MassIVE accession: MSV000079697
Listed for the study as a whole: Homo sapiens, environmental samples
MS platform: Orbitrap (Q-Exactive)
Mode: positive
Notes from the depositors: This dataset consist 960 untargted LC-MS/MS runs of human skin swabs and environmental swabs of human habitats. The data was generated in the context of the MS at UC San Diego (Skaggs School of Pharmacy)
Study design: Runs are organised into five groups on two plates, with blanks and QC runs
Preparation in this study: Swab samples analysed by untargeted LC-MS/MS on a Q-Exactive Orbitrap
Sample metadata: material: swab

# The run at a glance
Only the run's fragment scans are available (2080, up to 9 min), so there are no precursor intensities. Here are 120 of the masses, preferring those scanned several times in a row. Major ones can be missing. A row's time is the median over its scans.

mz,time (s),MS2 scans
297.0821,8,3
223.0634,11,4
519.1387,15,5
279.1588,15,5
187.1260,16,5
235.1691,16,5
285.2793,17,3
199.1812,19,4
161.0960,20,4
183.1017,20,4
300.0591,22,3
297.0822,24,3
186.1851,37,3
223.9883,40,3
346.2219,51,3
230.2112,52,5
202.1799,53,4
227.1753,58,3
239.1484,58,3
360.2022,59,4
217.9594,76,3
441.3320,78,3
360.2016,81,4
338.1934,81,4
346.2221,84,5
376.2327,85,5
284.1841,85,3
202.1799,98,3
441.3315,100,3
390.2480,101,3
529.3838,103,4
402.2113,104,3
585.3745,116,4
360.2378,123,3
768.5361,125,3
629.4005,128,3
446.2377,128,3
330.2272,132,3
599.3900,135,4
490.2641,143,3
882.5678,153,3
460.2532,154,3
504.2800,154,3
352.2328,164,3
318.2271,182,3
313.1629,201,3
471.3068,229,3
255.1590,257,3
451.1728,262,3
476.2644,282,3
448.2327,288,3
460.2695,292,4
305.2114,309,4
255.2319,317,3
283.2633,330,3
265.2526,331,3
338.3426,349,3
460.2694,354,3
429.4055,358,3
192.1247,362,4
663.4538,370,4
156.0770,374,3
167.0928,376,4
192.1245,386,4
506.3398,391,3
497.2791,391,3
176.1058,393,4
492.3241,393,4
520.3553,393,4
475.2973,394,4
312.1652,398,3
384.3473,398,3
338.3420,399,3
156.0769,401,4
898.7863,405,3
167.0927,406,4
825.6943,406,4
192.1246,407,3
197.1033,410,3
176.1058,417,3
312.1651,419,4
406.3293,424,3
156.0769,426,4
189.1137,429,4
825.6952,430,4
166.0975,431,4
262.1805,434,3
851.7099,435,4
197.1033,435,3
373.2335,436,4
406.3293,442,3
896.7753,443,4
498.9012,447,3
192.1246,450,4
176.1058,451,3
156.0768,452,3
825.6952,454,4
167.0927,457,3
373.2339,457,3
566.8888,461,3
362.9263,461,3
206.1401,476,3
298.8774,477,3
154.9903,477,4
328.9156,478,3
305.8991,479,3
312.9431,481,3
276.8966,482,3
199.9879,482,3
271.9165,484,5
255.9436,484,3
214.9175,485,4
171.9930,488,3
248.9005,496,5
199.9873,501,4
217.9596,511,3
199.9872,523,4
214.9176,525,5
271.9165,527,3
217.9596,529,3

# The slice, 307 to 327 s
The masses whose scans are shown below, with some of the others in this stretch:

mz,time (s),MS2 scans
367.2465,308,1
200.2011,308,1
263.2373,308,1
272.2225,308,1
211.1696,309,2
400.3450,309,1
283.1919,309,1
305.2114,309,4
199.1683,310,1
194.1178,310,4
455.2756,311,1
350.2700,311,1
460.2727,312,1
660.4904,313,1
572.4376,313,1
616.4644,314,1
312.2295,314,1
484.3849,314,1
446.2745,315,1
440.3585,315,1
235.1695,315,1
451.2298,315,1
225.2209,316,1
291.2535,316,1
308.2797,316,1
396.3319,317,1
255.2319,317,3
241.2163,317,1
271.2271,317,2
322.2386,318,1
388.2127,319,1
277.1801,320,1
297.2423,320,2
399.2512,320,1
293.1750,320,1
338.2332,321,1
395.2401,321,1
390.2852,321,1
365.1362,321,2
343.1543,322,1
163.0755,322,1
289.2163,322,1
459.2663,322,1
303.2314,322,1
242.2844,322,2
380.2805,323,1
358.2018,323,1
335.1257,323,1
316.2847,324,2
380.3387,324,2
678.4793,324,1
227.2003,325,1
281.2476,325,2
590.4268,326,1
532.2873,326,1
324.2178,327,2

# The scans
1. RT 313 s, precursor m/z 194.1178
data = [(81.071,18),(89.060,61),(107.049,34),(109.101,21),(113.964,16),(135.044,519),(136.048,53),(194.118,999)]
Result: Ion formula C11H16NO2+; adduct and structure open. Estimated probability 0.99.
Annotated peaks: m/z 107.049 C7H7O+ (loss of C4H9NO); m/z 135.044 C8H7O2+ (loss of C3H9N); m/z 194.118 precursor

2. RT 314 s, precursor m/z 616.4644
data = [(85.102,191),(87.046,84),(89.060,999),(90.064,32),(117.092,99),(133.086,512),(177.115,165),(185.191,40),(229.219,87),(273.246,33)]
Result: Likely formula C30H62O11 ([M+NH4]+, ion C30H66NO11+). Estimated probability 0.96. Class: Organooxygen compounds.
Possible structures for C30H62O11 [M+NH4]+ (probability): 0.46 CCCCCCCCCCOCCOCCOCCOCCOCCOCCOCCOCCOCCOCCO; 0.54 something else
Annotated peaks: m/z 85.102 C6H13+; m/z 89.060 C4H9O2+; m/z 133.086 C6H13O3+; m/z 177.115 C11H15NO+•

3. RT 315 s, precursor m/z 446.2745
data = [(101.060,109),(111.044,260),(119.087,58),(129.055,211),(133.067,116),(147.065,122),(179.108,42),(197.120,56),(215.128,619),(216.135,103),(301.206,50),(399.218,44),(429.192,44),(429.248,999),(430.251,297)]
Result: Ion formula C22H40NO8+; adduct and structure open. Estimated probability 1.00.
Annotated peaks: m/z 101.060 C5H9O2+; m/z 111.044 C6H7O2+; m/z 129.055 C6H9O3+; m/z 147.065 C6H11O4+; m/z 179.108 C11H15O2+; m/z 215.128 C11H19O4+; m/z 429.248 C22H37O8+ (loss of NH3)

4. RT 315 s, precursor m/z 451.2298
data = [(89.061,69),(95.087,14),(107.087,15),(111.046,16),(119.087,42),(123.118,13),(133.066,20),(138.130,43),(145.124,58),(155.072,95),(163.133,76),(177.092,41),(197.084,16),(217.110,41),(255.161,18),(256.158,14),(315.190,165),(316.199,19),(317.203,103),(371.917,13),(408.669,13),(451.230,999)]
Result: Ion formula C22H36NaO8+; adduct and structure open. Another ion of the same compound would help confirm this.

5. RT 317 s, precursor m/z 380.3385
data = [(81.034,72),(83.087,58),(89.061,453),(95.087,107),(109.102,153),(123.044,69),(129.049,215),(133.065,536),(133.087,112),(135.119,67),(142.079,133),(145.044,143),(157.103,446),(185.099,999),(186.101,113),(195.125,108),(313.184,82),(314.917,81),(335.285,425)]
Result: Ion formula C20H46NO5+; adduct and structure open. This scan alone may not settle the call. Some main peaks are unassigned, so the spectrum may be mixed.

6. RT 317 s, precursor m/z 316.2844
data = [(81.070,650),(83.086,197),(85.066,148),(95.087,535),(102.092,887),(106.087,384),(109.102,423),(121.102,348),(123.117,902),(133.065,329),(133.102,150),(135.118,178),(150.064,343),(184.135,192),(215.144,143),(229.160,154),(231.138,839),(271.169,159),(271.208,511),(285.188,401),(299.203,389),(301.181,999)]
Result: Ion formula C18H38NO3+; adduct and structure open. This scan alone may not settle the call. Estimated probability 0.95.
Annotated peaks: m/z 81.070 C6H9+; m/z 83.086 C6H11+; m/z 85.066 C5H9O+; m/z 95.087 C7H11+; m/z 102.092 C5H12NO+; m/z 106.087 C4H12NO2+; m/z 109.102 C8H13+; m/z 121.102 C9H13+; m/z 133.102 C10H13+; m/z 135.118 C10H15+

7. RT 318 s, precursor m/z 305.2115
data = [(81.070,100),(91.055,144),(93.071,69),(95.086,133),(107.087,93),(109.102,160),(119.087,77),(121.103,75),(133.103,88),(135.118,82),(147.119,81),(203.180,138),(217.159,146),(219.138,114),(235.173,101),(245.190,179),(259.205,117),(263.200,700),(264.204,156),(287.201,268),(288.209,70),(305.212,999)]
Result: Best ion formula, uncertain: C19H29O3+. Estimated probability 0.79.
Annotated peaks: m/z 81.070 C6H9+; m/z 91.055 C7H7+; m/z 95.086 C7H11+; m/z 109.102 C8H13+ (loss of C11H16O3); m/z 203.180 C15H23+ (loss of C4H6O3); m/z 217.159 C15H21O+ (loss of C4H8O2); m/z 219.138 C14H19O2+ (loss of C5H10O); m/z 245.190 C17H25O+ (loss of C2H4O2); m/z 263.200 C17H27O2+ (loss of C2H2O); m/z 287.201 C19H27O2+ (loss of H2O); m/z 288.209 C19H28O2+•; m/z 305.212 precursor

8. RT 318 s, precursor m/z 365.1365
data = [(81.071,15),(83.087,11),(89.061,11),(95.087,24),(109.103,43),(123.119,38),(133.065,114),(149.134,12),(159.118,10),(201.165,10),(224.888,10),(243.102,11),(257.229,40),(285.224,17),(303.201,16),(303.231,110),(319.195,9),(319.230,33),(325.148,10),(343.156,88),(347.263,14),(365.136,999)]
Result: Ion formula C20H22NaO5+; adduct and structure open. This scan alone may not settle the call.

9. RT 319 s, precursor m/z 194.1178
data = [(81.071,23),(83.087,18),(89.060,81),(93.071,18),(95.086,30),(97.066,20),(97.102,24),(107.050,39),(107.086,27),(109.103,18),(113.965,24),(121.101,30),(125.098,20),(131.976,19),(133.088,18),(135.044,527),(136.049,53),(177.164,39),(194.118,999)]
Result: Ion formula C11H16NO2+; adduct and structure open. Estimated probability 1.00.
Possible structures for C11H16NO2 [M]+ (probability): 0.09 (4-carboxyphenyl)methyl-trimethylazanium, C[N+](C)(C)Cc1ccc(C(=O)O)cc1; 0.05 C[N+](C)(C)CC(=O)c1ccc(O)cc1 (in silico); 0.86 something else
Annotated peaks: m/z 95.086 C7H11+ (loss of C4H5NO2); m/z 97.102 C7H13+ (loss of C4H3NO2); m/z 107.050 C7H7O+ (loss of C4H9NO); m/z 107.086 C8H11+ (loss of C3H5NO2); m/z 121.101 C9H13+ (loss of C2H3NO2); m/z 135.044 C8H7O2+ (loss of C3H9N); m/z 194.118 precursor

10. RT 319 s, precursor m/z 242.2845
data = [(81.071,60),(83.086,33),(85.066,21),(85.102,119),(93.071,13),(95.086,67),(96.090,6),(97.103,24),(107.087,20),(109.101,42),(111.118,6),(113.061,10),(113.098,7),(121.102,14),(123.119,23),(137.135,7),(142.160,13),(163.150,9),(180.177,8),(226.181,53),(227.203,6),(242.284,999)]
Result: Ion formula C16H36N+; adduct and structure open.

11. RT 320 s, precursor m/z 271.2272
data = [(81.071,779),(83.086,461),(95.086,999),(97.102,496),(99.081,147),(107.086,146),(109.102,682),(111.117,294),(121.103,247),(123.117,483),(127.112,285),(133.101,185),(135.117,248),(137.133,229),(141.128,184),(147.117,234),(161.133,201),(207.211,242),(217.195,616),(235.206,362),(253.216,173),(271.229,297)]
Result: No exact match. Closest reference: 12-Hydroxy lauric acid, O=C(O)CCCCCCCCCCCO ([M+H]+ 217.1798), shifted by +54.0470 (+C4H6). 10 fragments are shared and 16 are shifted. So [M+H]+ of C16H30O3. The link is tentative.
Annotated peaks: m/z 81.071 C6H9+ (loss of C10H22O3); m/z 83.086 C6H11+ (loss of C10H20O3); m/z 95.086 C7H11+ (loss of C9H20O3); m/z 97.102 C7H13+ (loss of C9H18O3); m/z 99.081 C6H11O+ (loss of C10H20O2); m/z 107.086 C8H11+; m/z 109.102 C8H13+ (loss of C8H18O3); m/z 111.117 C8H15+ (loss of C8H16O3); m/z 127.112 C8H15O+ (loss of C8H16O2); m/z 133.101 C10H13+; m/z 135.117 C10H15+; m/z 137.133 C10H17+ (loss of C6H14O3); m/z 147.117 C11H15+; m/z 217.195 C16H25+ (loss of 3 H2O); m/z 235.206 C16H27O+ (loss of 2 H2O); m/z 253.216 C16H29O2+ (loss of H2O); m/z 271.229 precursor

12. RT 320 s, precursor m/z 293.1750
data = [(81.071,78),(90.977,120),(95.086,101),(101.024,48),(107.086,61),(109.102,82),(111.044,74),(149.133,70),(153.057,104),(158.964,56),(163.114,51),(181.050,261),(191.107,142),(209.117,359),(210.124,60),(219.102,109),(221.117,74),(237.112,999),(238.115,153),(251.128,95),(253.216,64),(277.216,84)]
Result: C16H22N4, [M+Na]+: Pirogliride or an isomer (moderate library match). C1(=NC(=Nc2ccccc2)N2CCCC2)CCCN1C.
Annotated peaks: m/z 107.086 C8H11+ (loss of C8H11N4Na); m/z 149.133 C11H17+ (loss of C5H5N4Na); m/z 181.050 C8H6N4Na+ (loss of C8H16); m/z 209.117 C13H16NNa+•; m/z 219.102 C14H14NNa+•; m/z 237.112 C12H14N4Na+ (loss of C4H8); m/z 251.128 C13H16N4Na+ (loss of C3H6)

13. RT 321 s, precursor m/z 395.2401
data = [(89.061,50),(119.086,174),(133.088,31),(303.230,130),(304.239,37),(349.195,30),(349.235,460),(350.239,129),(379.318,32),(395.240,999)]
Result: Best ion formula, uncertain: C20H36NaO6+. Another ion of the same compound would help confirm this. Estimated probability 0.61.
Annotated peaks: m/z 119.086 C9H11+; m/z 303.230 C18H32NaO2+ (loss of C2H4O4); m/z 349.235 C19H34NaO4+ (loss of CH2O2); m/z 395.240 precursor

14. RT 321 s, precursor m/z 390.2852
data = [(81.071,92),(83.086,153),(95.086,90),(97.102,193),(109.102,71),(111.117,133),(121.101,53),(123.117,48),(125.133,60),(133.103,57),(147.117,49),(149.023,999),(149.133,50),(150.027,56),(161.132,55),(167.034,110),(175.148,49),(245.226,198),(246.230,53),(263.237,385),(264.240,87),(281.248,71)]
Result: Likely formula C20H36O6 ([M+NH4]+, ion C20H40NO6+). This scan alone may not settle the call. Estimated probability 0.88.
Annotated peaks: m/z 81.071 C6H9+; m/z 83.086 C6H11+; m/z 95.086 C7H11+; m/z 97.102 C7H13+; m/z 109.102 C8H13+; m/z 111.117 C8H15+; m/z 121.101 C9H13+; m/z 125.133 C9H17+; m/z 147.117 C11H15+; m/z 149.023 C8H5O3+; m/z 149.133 C11H17+; m/z 161.132 C12H17+; m/z 167.034 C8H7O4+; m/z 175.148 C13H19+; m/z 245.226 C18H29+; m/z 263.237 C18H31O+; m/z 281.248 C18H33O2+ (loss of C2H7NO4)

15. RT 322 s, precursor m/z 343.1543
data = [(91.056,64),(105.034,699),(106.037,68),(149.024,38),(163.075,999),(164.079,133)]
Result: Tentatively Di(propylene glycol) dibenzoate, CC(COCC(C)OC(=O)c1ccccc1)OC(=O)c1ccccc1 (C20H22O5, [M+H]+). Estimated probability 0.61. Class: Benzene and substituted derivatives.
Possible structures for C20H22O5 [M+H]+ (probability): 0.61 Di(propylene glycol) dibenzoate, CC(COCC(C)OC(=O)c1ccccc1)OC(=O)c1ccccc1; 0.11 2-(2-benzoyloxypropoxy)propyl benzoate, CC(COC(=O)c1ccccc1)OCC(C)OC(=O)c1ccccc1; 0.10 3-(3-benzoyloxypropoxy)propyl benzoate, O=C(OCCCOCCCOC(=O)c1ccccc1)c1ccccc1; 0.09 2-(1-benzoyloxypropan-2-yloxy)propyl benzoate, CC(COC(=O)c1ccccc1)OC(C)COC(=O)c1ccccc1; 0.09 something else
Annotated peaks: m/z 105.034 C7H5O+; m/z 163.075 C10H11O2+ (loss of C10H12O3)

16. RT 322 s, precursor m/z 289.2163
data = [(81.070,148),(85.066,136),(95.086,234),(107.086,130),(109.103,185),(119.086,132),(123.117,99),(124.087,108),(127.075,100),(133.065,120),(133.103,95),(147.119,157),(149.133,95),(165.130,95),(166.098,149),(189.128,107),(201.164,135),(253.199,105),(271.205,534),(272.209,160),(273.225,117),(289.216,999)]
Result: Ion formula C19H29O2+; adduct and structure open.

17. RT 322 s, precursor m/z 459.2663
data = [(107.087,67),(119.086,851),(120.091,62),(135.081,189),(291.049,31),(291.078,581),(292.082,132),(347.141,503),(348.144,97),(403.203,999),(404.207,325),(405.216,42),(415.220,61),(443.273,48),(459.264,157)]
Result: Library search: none. No formula scored well. Losses from the precursor: C4H8 to 403.203. Fragments with one fitting formula: 119.086 C9H11+.

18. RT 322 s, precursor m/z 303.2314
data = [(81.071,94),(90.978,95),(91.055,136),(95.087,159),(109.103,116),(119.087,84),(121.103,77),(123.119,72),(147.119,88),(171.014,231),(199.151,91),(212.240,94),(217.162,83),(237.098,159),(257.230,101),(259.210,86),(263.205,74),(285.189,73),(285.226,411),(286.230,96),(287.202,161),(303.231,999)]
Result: Best ion formula, uncertain: C20H31O2+.

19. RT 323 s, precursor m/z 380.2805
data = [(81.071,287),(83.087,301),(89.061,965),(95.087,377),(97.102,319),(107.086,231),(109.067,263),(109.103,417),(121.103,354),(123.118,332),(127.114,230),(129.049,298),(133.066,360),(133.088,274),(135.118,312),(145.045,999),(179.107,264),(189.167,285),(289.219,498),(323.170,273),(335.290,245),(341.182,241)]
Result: Likely formula C22H34O4 ([M+NH4]+, ion C22H38NO4+).

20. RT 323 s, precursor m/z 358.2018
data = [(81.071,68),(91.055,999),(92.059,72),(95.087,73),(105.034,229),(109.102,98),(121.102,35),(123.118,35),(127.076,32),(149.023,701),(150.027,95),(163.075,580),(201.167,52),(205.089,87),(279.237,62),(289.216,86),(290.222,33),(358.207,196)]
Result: Best ion formula, uncertain: C21H28NO4+. Estimated probability 0.75.
Annotated peaks: m/z 91.055 C7H7+; m/z 105.034 C7H5O+; m/z 109.102 C8H13+; m/z 149.023 C8H5O3+; m/z 163.075 C10H11O2+ (loss of C11H17NO2)

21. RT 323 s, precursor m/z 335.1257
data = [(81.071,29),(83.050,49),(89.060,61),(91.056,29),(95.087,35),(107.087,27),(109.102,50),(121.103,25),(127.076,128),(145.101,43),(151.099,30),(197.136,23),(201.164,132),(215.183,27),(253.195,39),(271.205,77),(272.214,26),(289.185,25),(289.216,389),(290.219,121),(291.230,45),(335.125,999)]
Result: Ion formula C19H20NaO4+; adduct and structure open. Another ion of the same compound would help confirm this.

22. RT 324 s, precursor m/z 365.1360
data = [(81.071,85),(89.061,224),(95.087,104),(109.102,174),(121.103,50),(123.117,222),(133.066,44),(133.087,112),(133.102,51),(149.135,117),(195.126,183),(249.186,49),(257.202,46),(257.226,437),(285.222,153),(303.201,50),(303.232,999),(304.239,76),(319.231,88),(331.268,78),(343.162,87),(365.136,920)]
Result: Elutes with scan 15, and the two masses fit one molecule, C20H22O5, as [M+H]+ there and [M+Na]+ here. That would make the ion C20H22NaO5+.

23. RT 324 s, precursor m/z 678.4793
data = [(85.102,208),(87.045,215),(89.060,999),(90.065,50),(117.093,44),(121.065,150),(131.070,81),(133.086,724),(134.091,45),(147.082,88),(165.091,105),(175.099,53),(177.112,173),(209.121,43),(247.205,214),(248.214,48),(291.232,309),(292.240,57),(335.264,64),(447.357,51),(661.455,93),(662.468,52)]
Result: [M+NH4]+ of C35H64O11; a weak lead is CCCCCCCCCc1ccc(OCCOCCOCCOCCOCCOCCOCCOCCOCCOCCO)cc1 or something close to it. Estimated probability 0.52. Class: Phenol ethers.
Possible structures for C35H64O11 [M+NH4]+ (probability): 0.18 CCCCCCCCCc1ccc(OCCOCCOCCOCCOCCOCCOCCOCCOCCOCCO)cc1; 0.14 CCCCCCC(C)(C)c1ccc(OCCOCCOCCOCCOCCOCCOCCOCCOCCOCCO)cc1; 0.06 CC(C)CC(C)CC(C)c1ccc(OCCOCCOCCOCCOCCOCCOCCOCCOCCOCCO)cc1; 0.62 something else
Annotated peaks: m/z 85.102 C6H13+; m/z 87.045 C4H7O2+; m/z 89.060 C4H9O2+; m/z 121.065 C8H9O+; m/z 131.070 C6H11O3+; m/z 133.086 C6H13O3+; m/z 165.091 C10H13O2+; m/z 177.112 C8H17O4+; m/z 247.205 C17H27O+; m/z 291.232 C19H31O2+; m/z 661.455 C35H65O11+ (loss of NH3)

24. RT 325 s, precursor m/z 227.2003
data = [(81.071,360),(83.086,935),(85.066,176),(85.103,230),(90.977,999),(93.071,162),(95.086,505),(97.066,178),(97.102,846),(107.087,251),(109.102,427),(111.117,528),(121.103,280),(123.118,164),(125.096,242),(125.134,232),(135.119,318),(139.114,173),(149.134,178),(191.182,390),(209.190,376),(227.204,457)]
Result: Ion formula C14H27O2+; adduct and structure open. This scan alone may not settle the call.

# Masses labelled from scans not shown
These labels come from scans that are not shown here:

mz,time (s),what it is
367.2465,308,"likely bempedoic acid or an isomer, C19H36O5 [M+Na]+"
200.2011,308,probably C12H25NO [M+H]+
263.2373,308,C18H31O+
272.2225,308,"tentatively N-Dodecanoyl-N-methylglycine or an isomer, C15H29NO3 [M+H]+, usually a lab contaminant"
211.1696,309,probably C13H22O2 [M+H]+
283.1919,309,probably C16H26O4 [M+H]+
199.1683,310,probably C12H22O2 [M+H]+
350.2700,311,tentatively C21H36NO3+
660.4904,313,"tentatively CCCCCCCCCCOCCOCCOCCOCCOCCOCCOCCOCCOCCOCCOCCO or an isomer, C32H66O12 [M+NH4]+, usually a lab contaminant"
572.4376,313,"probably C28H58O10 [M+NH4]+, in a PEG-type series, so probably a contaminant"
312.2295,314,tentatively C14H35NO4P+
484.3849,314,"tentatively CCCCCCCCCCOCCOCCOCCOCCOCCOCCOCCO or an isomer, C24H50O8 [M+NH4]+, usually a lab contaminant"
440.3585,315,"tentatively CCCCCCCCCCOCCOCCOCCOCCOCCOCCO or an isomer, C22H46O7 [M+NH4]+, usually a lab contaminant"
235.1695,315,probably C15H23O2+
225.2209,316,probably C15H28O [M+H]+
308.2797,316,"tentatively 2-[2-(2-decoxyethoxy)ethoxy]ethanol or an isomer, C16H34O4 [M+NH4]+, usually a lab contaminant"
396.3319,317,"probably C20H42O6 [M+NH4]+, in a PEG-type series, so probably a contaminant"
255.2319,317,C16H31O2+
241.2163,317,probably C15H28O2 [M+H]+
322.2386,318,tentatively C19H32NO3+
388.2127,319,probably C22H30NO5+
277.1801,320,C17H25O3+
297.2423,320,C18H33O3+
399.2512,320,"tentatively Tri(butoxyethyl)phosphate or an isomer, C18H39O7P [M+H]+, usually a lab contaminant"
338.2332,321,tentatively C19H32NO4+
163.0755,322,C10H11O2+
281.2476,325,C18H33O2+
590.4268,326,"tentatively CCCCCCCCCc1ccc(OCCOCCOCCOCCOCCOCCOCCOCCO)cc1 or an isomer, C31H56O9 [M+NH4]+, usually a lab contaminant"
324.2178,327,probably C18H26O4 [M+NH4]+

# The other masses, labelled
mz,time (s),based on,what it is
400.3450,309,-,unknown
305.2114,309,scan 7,tentatively C19H29O3+
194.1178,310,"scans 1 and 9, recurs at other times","C11H16NO2+ (perhaps background, or a peak's tail)"
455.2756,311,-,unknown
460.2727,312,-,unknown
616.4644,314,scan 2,"probably C30H62O11 [M+NH4]+, in a PEG-type series, so probably a contaminant"
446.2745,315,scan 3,C22H40NO8+
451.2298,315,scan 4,probably C22H36NaO8+
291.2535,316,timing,"probably [M+H]+ of the molecule that gives 308.2797 (tentatively 2-[2-(2-decoxyethoxy)ethoxy]ethanol or an isomer), usually a lab contaminant"
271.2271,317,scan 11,probably C16H30O3 [M+H]+
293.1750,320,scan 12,"tentatively Pirogliride or an isomer, C16H22N4 [M+Na]+"
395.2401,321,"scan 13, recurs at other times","tentatively C20H36NaO6+ (perhaps background, or a peak's tail)"
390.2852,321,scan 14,probably C20H36O6 [M+NH4]+
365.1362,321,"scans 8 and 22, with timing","probably [M+Na]+ of the molecule that gives 343.1543 (tentatively Di(propylene glycol) dibenzoate), usually a lab contaminant"
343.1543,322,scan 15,"tentatively Di(propylene glycol) dibenzoate, C20H22O5 [M+H]+, usually a lab contaminant"
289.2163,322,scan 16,probably C19H29O2+
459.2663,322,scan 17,unknown
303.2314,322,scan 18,tentatively C20H31O2+
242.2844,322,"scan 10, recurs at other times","probably C16H36N+ (perhaps background, or a peak's tail)"
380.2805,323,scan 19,probably C22H34O4 [M+NH4]+
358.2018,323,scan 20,tentatively C21H28NO4+
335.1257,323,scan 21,probably C19H20NaO4+
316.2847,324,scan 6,probably C18H38NO3+
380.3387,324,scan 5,"probably C20H46NO5+ (the spectrum may be mixed), in a PEG-type series, so probably a contaminant"
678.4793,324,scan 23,"tentatively CCCCCCCCCc1ccc(OCCOCCOCCOCCOCCOCCOCCOCCOCCOCCO)cc1 or an isomer, C35H64O11 [M+NH4]+, usually a lab contaminant"
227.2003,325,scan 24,probably C14H27O2+
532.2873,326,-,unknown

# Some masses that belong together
- At 316 s, 2 masses probably come from one molecule, tentatively 2-[2-(2-decoxyethoxy)ethoxy]ethanol or an isomer (C16H34O4), usually a lab contaminant: 308.2797 [M+NH4]+ and 291.2535 [M+H]+.
- At 322 s, 2 masses probably come from one molecule, tentatively Di(propylene glycol) dibenzoate (C20H22O5), usually a lab contaminant: 343.1543 [M+H]+ and 365.1362 [M+Na]+.